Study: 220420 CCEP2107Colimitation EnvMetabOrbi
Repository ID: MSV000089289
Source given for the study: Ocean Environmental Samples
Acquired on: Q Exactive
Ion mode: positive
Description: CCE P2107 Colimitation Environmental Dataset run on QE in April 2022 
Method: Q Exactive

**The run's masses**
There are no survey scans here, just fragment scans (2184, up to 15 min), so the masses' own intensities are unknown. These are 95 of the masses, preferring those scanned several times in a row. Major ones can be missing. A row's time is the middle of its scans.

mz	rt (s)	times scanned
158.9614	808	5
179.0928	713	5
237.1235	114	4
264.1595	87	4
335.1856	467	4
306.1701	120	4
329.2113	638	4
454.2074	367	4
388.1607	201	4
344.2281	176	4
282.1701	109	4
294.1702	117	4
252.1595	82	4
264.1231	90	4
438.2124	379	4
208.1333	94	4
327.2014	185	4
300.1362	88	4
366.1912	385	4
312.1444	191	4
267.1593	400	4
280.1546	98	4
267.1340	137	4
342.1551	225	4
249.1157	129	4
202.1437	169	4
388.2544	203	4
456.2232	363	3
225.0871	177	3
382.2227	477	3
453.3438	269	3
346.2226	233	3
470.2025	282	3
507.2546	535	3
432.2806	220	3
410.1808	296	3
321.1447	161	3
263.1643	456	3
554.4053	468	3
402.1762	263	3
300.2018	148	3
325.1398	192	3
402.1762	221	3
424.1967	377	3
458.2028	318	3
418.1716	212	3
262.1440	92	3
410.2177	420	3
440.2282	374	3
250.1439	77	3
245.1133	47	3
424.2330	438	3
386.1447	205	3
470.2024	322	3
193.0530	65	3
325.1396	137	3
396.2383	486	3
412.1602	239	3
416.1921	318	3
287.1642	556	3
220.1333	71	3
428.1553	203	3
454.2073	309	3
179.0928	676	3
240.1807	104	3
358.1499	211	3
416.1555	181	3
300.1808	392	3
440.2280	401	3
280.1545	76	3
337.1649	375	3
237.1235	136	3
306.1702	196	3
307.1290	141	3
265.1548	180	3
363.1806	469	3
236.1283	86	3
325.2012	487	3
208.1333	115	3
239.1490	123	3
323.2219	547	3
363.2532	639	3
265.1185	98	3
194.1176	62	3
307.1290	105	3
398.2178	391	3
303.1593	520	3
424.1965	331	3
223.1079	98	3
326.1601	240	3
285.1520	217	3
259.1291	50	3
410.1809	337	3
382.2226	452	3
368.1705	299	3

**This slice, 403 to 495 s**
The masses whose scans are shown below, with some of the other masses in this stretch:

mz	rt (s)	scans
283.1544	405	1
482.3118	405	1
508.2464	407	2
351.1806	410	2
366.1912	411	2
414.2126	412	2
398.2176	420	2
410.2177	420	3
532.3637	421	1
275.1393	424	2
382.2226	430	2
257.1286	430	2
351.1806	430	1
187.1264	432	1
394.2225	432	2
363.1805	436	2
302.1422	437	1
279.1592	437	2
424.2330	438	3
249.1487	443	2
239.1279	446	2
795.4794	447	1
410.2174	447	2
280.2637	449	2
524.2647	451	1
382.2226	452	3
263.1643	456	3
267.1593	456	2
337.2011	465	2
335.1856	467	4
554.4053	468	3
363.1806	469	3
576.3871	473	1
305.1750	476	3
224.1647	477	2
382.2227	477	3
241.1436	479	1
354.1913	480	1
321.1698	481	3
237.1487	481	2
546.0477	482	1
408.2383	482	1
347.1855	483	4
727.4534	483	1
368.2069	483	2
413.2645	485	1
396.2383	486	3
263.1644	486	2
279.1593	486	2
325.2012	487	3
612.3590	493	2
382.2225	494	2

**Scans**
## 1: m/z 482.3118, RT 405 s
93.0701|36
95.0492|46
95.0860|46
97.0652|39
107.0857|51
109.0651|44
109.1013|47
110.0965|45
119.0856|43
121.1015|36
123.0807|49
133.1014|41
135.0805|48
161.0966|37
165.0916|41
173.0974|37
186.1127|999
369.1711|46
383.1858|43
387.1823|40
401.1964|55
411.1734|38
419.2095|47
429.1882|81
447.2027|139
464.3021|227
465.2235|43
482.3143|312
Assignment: The ion is C26H44NO7+.
Fragment ions: 482.3143 C26H44NO7+ precursor | 464.3021 C26H42NO6+ | 186.1127 C9H16NO3+ | 165.0916 C10H13O2+ | 135.0805 C9H11O+ | 123.0807 C8H11O+ | 119.0856 C9H11+ | 110.0965 C7H12N+ | 109.1013 C8H13+ | 109.0651 C7H9O+ | 107.0857 C8H11+ | 95.0860 C7H11+ | 95.0492 C6H7O+

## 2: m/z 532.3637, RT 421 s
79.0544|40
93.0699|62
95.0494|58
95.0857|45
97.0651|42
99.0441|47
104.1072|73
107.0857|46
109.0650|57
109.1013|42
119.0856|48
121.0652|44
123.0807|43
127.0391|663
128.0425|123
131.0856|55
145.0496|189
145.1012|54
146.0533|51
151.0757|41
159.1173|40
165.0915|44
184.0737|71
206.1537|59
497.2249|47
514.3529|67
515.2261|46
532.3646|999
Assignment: Best ion formula, uncertain: C31H50NO6+.
Fragment ions: 532.3646 C31H50NO6+ precursor | 514.3529 C31H48NO5+ | 206.1537 C13H20NO+ | 165.0915 C10H13O2+ | 159.1173 C12H15+ | 151.0757 C9H11O2+ | 145.0496 C6H9O4+ | 131.0856 C10H11+ | 127.0391 C6H7O3+ | 123.0807 C8H11O+ | 121.0652 C8H9O+ | 119.0856 C9H11+ | 109.1013 C8H13+ | 109.0650 C7H9O+ | 107.0857 C8H11+ | 99.0441 C5H7O2+ | 97.0651 C6H9O+ | 95.0857 C7H11+ | 95.0494 C6H7O+ | 93.0699 C7H9+ | 79.0544 C6H7+

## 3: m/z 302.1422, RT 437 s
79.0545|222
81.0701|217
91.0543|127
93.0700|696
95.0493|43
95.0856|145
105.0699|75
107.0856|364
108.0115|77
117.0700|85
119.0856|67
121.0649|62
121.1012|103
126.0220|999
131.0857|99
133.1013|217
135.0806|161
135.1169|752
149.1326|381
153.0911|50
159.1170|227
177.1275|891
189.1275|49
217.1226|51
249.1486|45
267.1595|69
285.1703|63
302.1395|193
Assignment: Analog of FA 18:3 amide of taurine; mass difference -84.0939, -C6H12. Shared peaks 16, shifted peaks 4. Formula C14H23NO4S, [M+H]+. The formula is firmer than the structure.
Fragment ions: 302.1395 C14H24NO4S+ precursor | 177.1275 C12H17O+ | 159.1170 C12H15+ | 149.1326 C11H17+ | 135.1169 C10H15+ | 131.0857 C10H11+ | 126.0220 C2H8NO3S+ | 121.0649 C8H9O+ | 119.0856 C9H11+ | 117.0700 C9H9+ | 108.0115 C2H6NO2S+ | 107.0856 C8H11+ | 105.0699 C8H9+ | 95.0856 C7H11+ | 93.0700 C7H9+ | 81.0701 C6H9+ | 79.0545 C6H7+

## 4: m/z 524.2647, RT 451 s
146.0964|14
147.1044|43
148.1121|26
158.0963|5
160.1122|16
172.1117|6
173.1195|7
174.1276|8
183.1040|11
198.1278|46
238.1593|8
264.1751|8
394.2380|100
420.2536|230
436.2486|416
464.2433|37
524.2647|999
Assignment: Best ion formula, uncertain: C30H38NO7+.
Fragment ions: 524.2647 C30H38NO7+ precursor | 464.2433 C28H34NO5+ | 436.2486 C27H34NO4+ | 420.2536 C27H34NO3+ | 394.2380 C25H32NO3+ | 198.1278 C14H16N+ | 148.1121 C10H14N+ | 147.1044 C10H13N+•

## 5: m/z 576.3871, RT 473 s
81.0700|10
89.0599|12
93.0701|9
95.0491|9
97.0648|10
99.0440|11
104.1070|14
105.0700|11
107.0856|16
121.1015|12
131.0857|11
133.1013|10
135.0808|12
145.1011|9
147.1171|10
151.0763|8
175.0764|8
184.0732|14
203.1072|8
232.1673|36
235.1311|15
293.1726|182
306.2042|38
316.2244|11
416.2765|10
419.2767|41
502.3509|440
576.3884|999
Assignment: Likely formula C31H55NO7 ([M+Na]+, ion C31H55NNaO7+).
Fragment ions: 576.3884 C31H55NNaO7+ precursor | 502.3509 C28H49NNaO5+ | 419.2767 C23H40NaO5+ | 306.2042 C16H29NNaO3+ | 293.1726 C15H26NaO4+ | 232.1673 C13H23NNaO+
Structure candidates for C31H55NO7 [M+Na]+, most likely first: 6% CCC(=O)OC(CC(OC)C(C)CCC(OC(=O)C1CCCC1)C(C)C(OC)C(C)C=CN(C)C=O)C(C)C | 4% CCC(=O)OC(CC(OC)C(C)CCC(OC(=O)C(C)C)C(C)C(OC)C(C)C=CN1CCCC1=O)C(C)C | 90% none of these

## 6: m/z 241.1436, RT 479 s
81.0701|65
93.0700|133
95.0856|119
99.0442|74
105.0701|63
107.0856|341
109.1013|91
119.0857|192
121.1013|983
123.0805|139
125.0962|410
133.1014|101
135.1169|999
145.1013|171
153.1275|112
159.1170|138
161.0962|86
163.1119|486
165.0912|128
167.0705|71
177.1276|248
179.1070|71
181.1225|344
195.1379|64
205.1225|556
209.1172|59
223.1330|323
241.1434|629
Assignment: Likely formula C13H20O4 ([M+H]+, ion C13H21O4+).
Fragment ions: 241.1434 C13H21O4+ precursor | 223.1330 C13H19O3+ | 209.1172 C12H17O3+ | 205.1225 C13H17O2+ | 195.1379 C12H19O2+ | 181.1225 C11H17O2+ | 179.1070 C11H15O2+ | 177.1276 C12H17O+ | 167.0705 C9H11O3+ | 165.0912 C10H13O2+ | 163.1119 C11H15O+ | 161.0962 C11H13O+ | 159.1170 C12H15+ | 153.1275 C10H17O+ | 135.1169 C10H15+ | 125.0962 C8H13O+ | 123.0805 C8H11O+ | 119.0857 C9H11+ | 109.1013 C8H13+ | 107.0856 C8H11+ | 105.0701 C8H9+ | 99.0442 C5H7O2+ | 95.0856 C7H11+ | 93.0700 C7H9+ | 81.0701 C6H9+

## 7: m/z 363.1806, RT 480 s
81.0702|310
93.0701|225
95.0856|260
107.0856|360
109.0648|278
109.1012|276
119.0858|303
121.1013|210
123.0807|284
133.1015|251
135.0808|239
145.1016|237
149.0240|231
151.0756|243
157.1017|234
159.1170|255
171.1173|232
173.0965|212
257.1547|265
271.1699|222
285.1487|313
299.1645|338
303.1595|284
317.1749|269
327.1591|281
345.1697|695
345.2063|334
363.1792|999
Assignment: The ion is C20H27O6+.
Fragment ions: 363.1792 C20H27O6+ precursor | 345.1697 C20H25O5+ | 327.1591 C20H23O4+ | 317.1749 C19H25O4+ | 303.1595 C18H23O4+ | 299.1645 C19H23O3+ | 285.1487 C18H21O3+ | 271.1699 C18H23O2+ | 257.1547 C17H21O2+ | 173.0965 C12H13O+ | 171.1173 C13H15+ | 159.1170 C12H15+ | 157.1017 C12H13+ | 151.0756 C9H11O2+ | 149.0240 C8H5O3+ | 135.0808 C9H11O+ | 123.0807 C8H11O+ | 119.0858 C9H11+ | 109.1012 C8H13+ | 109.0648 C7H9O+ | 107.0856 C8H11+ | 95.0856 C7H11+ | 93.0701 C7H9+ | 81.0702 C6H9+

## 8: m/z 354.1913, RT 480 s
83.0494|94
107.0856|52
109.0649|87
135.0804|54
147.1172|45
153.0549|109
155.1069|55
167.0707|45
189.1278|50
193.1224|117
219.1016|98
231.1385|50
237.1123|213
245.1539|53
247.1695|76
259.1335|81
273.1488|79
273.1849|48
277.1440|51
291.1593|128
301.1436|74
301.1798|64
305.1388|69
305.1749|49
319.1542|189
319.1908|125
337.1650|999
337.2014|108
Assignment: Likely formula C18H24O6 ([M+NH4]+, ion C18H28NO6+).
Fragment ions: 337.1650 C18H25O6+ | 319.1542 C18H23O5+ | 305.1388 C17H21O5+ | 301.1436 C18H21O4+ | 291.1593 C17H23O4+ | 277.1440 C16H21O4+ | 273.1488 C17H21O3+ | 259.1335 C16H19O3+ | 247.1695 C16H23O2+ | 245.1539 C16H21O2+ | 237.1123 C13H17O4+ | 231.1385 C15H19O2+ | 219.1016 C13H15O3+ | 193.1224 C12H17O2+ | 189.1278 C13H17O+ | 167.0707 C9H11O3+ | 155.1069 C9H15O2+ | 153.0549 C8H9O3+ | 147.1172 C11H15+ | 135.0804 C9H11O+ | 109.0649 C7H9O+ | 107.0856 C8H11+ | 83.0494 C5H7O+

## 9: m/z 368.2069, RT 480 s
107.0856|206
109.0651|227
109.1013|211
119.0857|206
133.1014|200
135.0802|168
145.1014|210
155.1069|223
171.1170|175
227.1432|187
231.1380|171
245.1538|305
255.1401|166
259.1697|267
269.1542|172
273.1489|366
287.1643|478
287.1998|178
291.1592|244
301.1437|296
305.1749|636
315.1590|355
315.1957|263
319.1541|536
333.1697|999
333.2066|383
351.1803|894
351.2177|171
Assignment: Likely formula C19H26O6 ([M+NH4]+, ion C19H30NO6+).
Fragment ions: 351.1803 C19H27O6+ | 333.1697 C19H25O5+ | 319.1541 C18H23O5+ | 315.1590 C19H23O4+ | 305.1749 C18H25O4+ | 301.1437 C18H21O4+ | 291.1592 C17H23O4+ | 287.1643 C18H23O3+ | 273.1489 C17H21O3+ | 269.1542 C18H21O2+ | 259.1697 C17H23O2+ | 245.1538 C16H21O2+ | 231.1380 C15H19O2+ | 227.1432 C16H19O+ | 171.1170 C13H15+ | 155.1069 C9H15O2+ | 135.0802 C9H11O+ | 119.0857 C9H11+ | 109.1013 C8H13+ | 109.0651 C7H9O+ | 107.0856 C8H11+

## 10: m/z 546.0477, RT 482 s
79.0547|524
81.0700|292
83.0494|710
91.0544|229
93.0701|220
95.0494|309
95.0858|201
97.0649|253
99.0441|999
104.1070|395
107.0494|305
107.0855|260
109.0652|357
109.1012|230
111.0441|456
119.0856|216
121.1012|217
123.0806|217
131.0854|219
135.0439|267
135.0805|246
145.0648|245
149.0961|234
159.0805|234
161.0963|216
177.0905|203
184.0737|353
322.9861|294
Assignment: Fragments with one fitting formula: 149.0961 C10H13O+, 135.0805 C9H11O+, 131.0854 C10H11+, 123.0806 C8H11O+, 119.0856 C9H11+, 111.0441 C6H7O2+, 109.1012 C8H13+, 109.0652 C7H9O+, 107.0855 C8H11+, 107.0494 C7H7O+, 104.1070 C5H14NO+, 99.0441 C5H7O2+, 97.0649 C6H9O+, 95.0858 C7H11+, 95.0494 C6H7O+, 93.0701 C7H9+, 91.0544 C7H7+, 83.0494 C5H7O+, 81.0700 C6H9+, 79.0547 C6H7+. Commonly read as 104.1070 (choline), 91.0544 (benzyl or tropylium), though other structures fit.

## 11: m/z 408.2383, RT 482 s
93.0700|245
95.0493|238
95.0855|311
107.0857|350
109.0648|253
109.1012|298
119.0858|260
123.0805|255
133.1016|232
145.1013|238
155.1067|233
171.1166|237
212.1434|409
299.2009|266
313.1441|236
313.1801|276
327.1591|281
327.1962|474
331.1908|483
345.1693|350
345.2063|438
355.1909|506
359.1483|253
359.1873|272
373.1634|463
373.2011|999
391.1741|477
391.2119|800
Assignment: The ion is C22H34NO6+.
Fragment ions: 391.2119 C22H31O6+ | 373.2011 C22H29O5+ | 355.1909 C22H27O4+ | 345.2063 C21H29O4+ | 345.1693 C20H25O5+ | 331.1908 C20H27O4+ | 327.1962 C21H27O3+ | 327.1591 C20H23O4+ | 313.1801 C20H25O3+ | 313.1441 C19H21O4+ | 299.2009 C20H27O2+ | 212.1434 C15H18N+ | 171.1166 C13H15+ | 155.1067 C9H15O2+ | 123.0805 C8H11O+ | 119.0858 C9H11+ | 109.1012 C8H13+ | 109.0648 C7H9O+ | 107.0857 C8H11+ | 95.0855 C7H11+ | 95.0493 C6H7O+ | 93.0700 C7H9+

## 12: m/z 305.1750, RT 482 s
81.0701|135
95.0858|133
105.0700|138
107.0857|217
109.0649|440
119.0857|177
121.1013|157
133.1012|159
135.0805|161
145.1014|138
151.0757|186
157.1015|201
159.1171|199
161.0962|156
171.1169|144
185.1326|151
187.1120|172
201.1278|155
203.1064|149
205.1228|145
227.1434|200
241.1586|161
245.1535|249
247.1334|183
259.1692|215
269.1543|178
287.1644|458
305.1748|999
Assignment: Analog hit: parthenolide | C=C1C(=O)OC2C1CCC(C)=CCCC1(C)OC21 | [M+H]+ | delta +56.0262 | +C3H4O. (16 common, 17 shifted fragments) So [M+H]+ of C18H24O4. Treat the relationship as a lead only.
Fragment ions: 305.1748 C18H25O4+ precursor | 287.1644 C18H23O3+ | 269.1543 C18H21O2+ | 259.1692 C17H23O2+ | 247.1334 C15H19O3+ | 245.1535 C16H21O2+ | 241.1586 C17H21O+ | 227.1434 C16H19O+ | 203.1064 C13H15O2+ | 201.1278 C14H17O+ | 187.1120 C13H15O+ | 185.1326 C14H17+ | 171.1169 C13H15+ | 161.0962 C11H13O+ | 159.1171 C12H15+ | 157.1015 C12H13+ | 151.0757 C9H11O2+ | 135.0805 C9H11O+ | 119.0857 C9H11+ | 109.0649 C7H9O+ | 107.0857 C8H11+ | 105.0700 C8H9+ | 95.0858 C7H11+ | 81.0701 C6H9+

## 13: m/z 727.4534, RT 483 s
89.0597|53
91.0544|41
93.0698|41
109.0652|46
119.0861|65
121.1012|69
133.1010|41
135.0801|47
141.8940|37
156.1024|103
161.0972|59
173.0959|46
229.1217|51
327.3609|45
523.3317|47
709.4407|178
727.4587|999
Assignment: Fragments with one fitting formula: 173.0959 C12H13O+, 156.1024 C8H14NO2+, 135.0801 C9H11O+, 119.0861 C9H11+, 109.0652 C7H9O+, 93.0698 C7H9+, 91.0544 C7H7+, 89.0597 C4H9O2+. Commonly read as 91.0544 (benzyl or tropylium), 89.0597 (polyethylene glycol unit), though other structures fit.

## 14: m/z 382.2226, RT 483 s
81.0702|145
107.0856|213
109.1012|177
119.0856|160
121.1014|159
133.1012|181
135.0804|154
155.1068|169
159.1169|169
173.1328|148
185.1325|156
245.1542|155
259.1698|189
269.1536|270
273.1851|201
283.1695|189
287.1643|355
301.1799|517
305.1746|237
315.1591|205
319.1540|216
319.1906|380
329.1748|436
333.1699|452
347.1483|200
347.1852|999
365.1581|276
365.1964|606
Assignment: Likely formula C20H28O6 ([M+NH4]+, ion C20H32NO6+).
Fragment ions: 365.1964 C20H29O6+ | 347.1852 C20H27O5+ | 333.1699 C19H25O5+ | 329.1748 C20H25O4+ | 319.1906 C19H27O4+ | 319.1540 C18H23O5+ | 315.1591 C19H23O4+ | 305.1746 C18H25O4+ | 301.1799 C19H25O3+ | 287.1643 C18H23O3+ | 283.1695 C19H23O2+ | 273.1851 C18H25O2+ | 269.1536 C18H21O2+ | 259.1698 C17H23O2+ | 245.1542 C16H21O2+ | 185.1325 C14H17+ | 173.1328 C13H17+ | 159.1169 C12H15+ | 155.1068 C9H15O2+ | 135.0804 C9H11O+ | 119.0856 C9H11+ | 109.1012 C8H13+ | 107.0856 C8H11+ | 81.0702 C6H9+

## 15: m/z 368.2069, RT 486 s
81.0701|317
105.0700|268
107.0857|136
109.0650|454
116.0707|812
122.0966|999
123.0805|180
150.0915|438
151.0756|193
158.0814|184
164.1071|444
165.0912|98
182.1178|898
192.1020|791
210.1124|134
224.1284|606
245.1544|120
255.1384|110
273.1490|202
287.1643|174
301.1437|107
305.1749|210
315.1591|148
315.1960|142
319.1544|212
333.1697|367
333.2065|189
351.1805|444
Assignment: The ion is C19H30NO6+.
Fragment ions: 351.1805 C19H27O6+ | 333.1697 C19H25O5+ | 319.1544 C18H23O5+ | 315.1591 C19H23O4+ | 305.1749 C18H25O4+ | 301.1437 C18H21O4+ | 287.1643 C18H23O3+ | 273.1490 C17H21O3+ | 255.1384 C17H19O2+ | 245.1544 C16H21O2+ | 224.1284 C12H18NO3+ | 210.1124 C11H16NO3+ | 192.1020 C11H14NO2+ | 182.1178 C10H16NO2+ | 165.0912 C10H13O2+ | 164.1071 C10H14NO+ | 158.0814 C7H12NO3+ | 151.0756 C9H11O2+ | 150.0915 C9H12NO+ | 123.0805 C8H11O+ | 109.0650 C7H9O+ | 107.0857 C8H11+ | 105.0700 C8H9+ | 81.0701 C6H9+

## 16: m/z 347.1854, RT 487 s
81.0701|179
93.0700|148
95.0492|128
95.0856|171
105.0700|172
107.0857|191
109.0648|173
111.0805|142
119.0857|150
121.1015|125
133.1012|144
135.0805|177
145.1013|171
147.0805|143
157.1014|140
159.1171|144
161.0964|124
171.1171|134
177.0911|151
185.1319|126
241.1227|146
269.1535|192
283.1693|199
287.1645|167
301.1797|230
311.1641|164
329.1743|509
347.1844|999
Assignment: The ion is C20H27O5+.
Fragment ions: 347.1844 C20H27O5+ precursor | 329.1743 C20H25O4+ | 311.1641 C20H23O3+ | 301.1797 C19H25O3+ | 287.1645 C18H23O3+ | 283.1693 C19H23O2+ | 269.1535 C18H21O2+ | 241.1227 C16H17O2+ | 185.1319 C14H17+ | 177.0911 C11H13O2+ | 171.1171 C13H15+ | 161.0964 C11H13O+ | 159.1171 C12H15+ | 157.1014 C12H13+ | 147.0805 C10H11O+ | 135.0805 C9H11O+ | 119.0857 C9H11+ | 111.0805 C7H11O+ | 109.0648 C7H9O+ | 107.0857 C8H11+ | 105.0700 C8H9+ | 95.0856 C7H11+ | 95.0492 C6H7O+ | 93.0700 C7H9+ | 81.0701 C6H9+

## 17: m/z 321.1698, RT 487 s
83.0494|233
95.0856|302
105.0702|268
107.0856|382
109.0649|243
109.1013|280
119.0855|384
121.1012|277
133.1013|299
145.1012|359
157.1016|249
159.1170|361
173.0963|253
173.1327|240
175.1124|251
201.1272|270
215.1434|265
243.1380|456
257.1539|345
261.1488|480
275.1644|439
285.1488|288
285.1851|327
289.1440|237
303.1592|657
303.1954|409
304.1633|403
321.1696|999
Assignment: Likely formula C18H24O5 ([M+H]+, ion C18H25O5+).
Fragment ions: 321.1696 C18H25O5+ precursor | 303.1592 C18H23O4+ | 289.1440 C17H21O4+ | 285.1488 C18H21O3+ | 275.1644 C17H23O3+ | 261.1488 C16H21O3+ | 257.1539 C17H21O2+ | 243.1380 C16H19O2+ | 215.1434 C15H19O+ | 201.1272 C14H17O+ | 175.1124 C12H15O+ | 173.1327 C13H17+ | 173.0963 C12H13O+ | 159.1170 C12H15+ | 157.1016 C12H13+ | 119.0855 C9H11+ | 109.1013 C8H13+ | 109.0649 C7H9O+ | 107.0856 C8H11+ | 105.0702 C8H9+ | 95.0856 C7H11+ | 83.0494 C5H7O+

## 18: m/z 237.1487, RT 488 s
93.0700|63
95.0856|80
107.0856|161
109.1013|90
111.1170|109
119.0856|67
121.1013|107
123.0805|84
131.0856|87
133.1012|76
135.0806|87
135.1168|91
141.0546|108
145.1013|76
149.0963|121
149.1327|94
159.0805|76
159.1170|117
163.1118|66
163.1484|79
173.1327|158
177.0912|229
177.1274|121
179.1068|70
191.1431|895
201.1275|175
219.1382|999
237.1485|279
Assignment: Likely formula C14H20O3 ([M+H]+, ion C14H21O3+).
Fragment ions: 237.1485 C14H21O3+ precursor | 219.1382 C14H19O2+ | 201.1275 C14H17O+ | 191.1431 C13H19O+ | 179.1068 C11H15O2+ | 177.1274 C12H17O+ | 177.0912 C11H13O2+ | 173.1327 C13H17+ | 163.1484 C12H19+ | 163.1118 C11H15O+ | 159.1170 C12H15+ | 159.0805 C11H11O+ | 149.1327 C11H17+ | 149.0963 C10H13O+ | 141.0546 C7H9O3+ | 135.1168 C10H15+ | 135.0806 C9H11O+ | 131.0856 C10H11+ | 123.0805 C8H11O+ | 119.0856 C9H11+ | 111.1170 C8H15+ | 109.1013 C8H13+ | 107.0856 C8H11+ | 95.0856 C7H11+ | 93.0700 C7H9+
Structure candidates for C14H20O3 [M+H]+, most likely first: 18% CC(=O)C=C(C)C12OOC(C=C1C)CC2(C)C | 4% foedanolide, CCCCC1C(=O)C(C)=C(C)C12CCC(=O)O2 | 78% none of these

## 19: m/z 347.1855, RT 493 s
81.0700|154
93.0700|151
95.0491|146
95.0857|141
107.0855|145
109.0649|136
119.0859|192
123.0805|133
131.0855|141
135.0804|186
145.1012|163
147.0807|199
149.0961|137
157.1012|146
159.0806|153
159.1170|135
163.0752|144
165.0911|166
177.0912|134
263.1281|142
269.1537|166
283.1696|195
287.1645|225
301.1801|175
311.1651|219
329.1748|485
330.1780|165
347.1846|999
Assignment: The ion is C20H27O5+.
Fragment ions: 347.1846 C20H27O5+ precursor | 329.1748 C20H25O4+ | 311.1651 C20H23O3+ | 301.1801 C19H25O3+ | 287.1645 C18H23O3+ | 283.1696 C19H23O2+ | 269.1537 C18H21O2+ | 263.1281 C15H19O4+ | 177.0912 C11H13O2+ | 165.0911 C10H13O2+ | 163.0752 C10H11O2+ | 159.1170 C12H15+ | 159.0806 C11H11O+ | 157.1012 C12H13+ | 149.0961 C10H13O+ | 147.0807 C10H11O+ | 135.0804 C9H11O+ | 131.0855 C10H11+ | 123.0805 C8H11O+ | 119.0859 C9H11+ | 109.0649 C7H9O+ | 107.0855 C8H11+ | 95.0857 C7H11+ | 95.0491 C6H7O+ | 93.0700 C7H9+ | 81.0700 C6H9+

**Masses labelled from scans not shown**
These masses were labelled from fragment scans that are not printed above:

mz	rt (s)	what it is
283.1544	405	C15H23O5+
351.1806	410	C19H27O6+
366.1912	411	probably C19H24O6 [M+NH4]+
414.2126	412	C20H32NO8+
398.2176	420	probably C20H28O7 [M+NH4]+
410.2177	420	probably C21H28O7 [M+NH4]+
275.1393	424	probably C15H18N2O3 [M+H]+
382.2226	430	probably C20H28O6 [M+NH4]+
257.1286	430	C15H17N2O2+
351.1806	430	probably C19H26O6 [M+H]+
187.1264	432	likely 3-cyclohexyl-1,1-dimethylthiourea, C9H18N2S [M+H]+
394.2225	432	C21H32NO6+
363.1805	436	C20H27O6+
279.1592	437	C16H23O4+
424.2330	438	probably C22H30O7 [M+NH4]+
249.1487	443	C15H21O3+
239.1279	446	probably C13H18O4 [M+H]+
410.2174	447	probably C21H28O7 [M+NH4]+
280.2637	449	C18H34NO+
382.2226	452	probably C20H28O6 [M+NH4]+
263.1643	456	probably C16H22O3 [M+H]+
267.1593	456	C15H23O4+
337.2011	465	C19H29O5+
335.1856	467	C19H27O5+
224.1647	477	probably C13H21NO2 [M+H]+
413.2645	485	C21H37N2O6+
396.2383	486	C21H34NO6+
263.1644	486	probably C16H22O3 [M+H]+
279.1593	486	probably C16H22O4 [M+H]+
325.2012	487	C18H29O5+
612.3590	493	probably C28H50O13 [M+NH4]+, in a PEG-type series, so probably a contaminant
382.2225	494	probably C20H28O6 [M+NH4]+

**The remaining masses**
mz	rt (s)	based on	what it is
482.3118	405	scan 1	C26H44NO7+
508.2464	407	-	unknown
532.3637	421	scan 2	tentatively C31H50NO6+
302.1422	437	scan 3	probably C14H23NO4S [M+H]+
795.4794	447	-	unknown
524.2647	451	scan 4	tentatively C30H38NO7+
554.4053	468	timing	probably [M+H]+ of the molecule that gives 576.3871 (C31H55NO7)
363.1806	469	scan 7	C20H27O6+
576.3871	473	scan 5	probably C31H55NO7 [M+Na]+
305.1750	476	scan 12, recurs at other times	probably C18H24O4 [M+H]+ (perhaps background, or a peak's tail)
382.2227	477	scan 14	probably C20H28O6 [M+NH4]+
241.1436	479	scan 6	probably C13H20O4 [M+H]+
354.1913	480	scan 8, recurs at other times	probably C18H24O6 [M+NH4]+ (perhaps background, or a peak's tail)
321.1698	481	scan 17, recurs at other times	probably C18H24O5 [M+H]+ (perhaps background, or a peak's tail)
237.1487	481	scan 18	probably C14H20O3 [M+H]+
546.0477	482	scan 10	unknown
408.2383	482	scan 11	C22H34NO6+
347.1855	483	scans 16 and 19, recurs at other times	C20H27O5+ (perhaps background, or a peak's tail)
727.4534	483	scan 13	unknown
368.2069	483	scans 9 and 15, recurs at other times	probably C19H26O6 [M+NH4]+ (perhaps background, or a peak's tail)

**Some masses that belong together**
- At 473 s, 2 masses probably come from one molecule, C31H55NO7: 576.3871 [M+Na]+ and 554.4053 [M+H]+.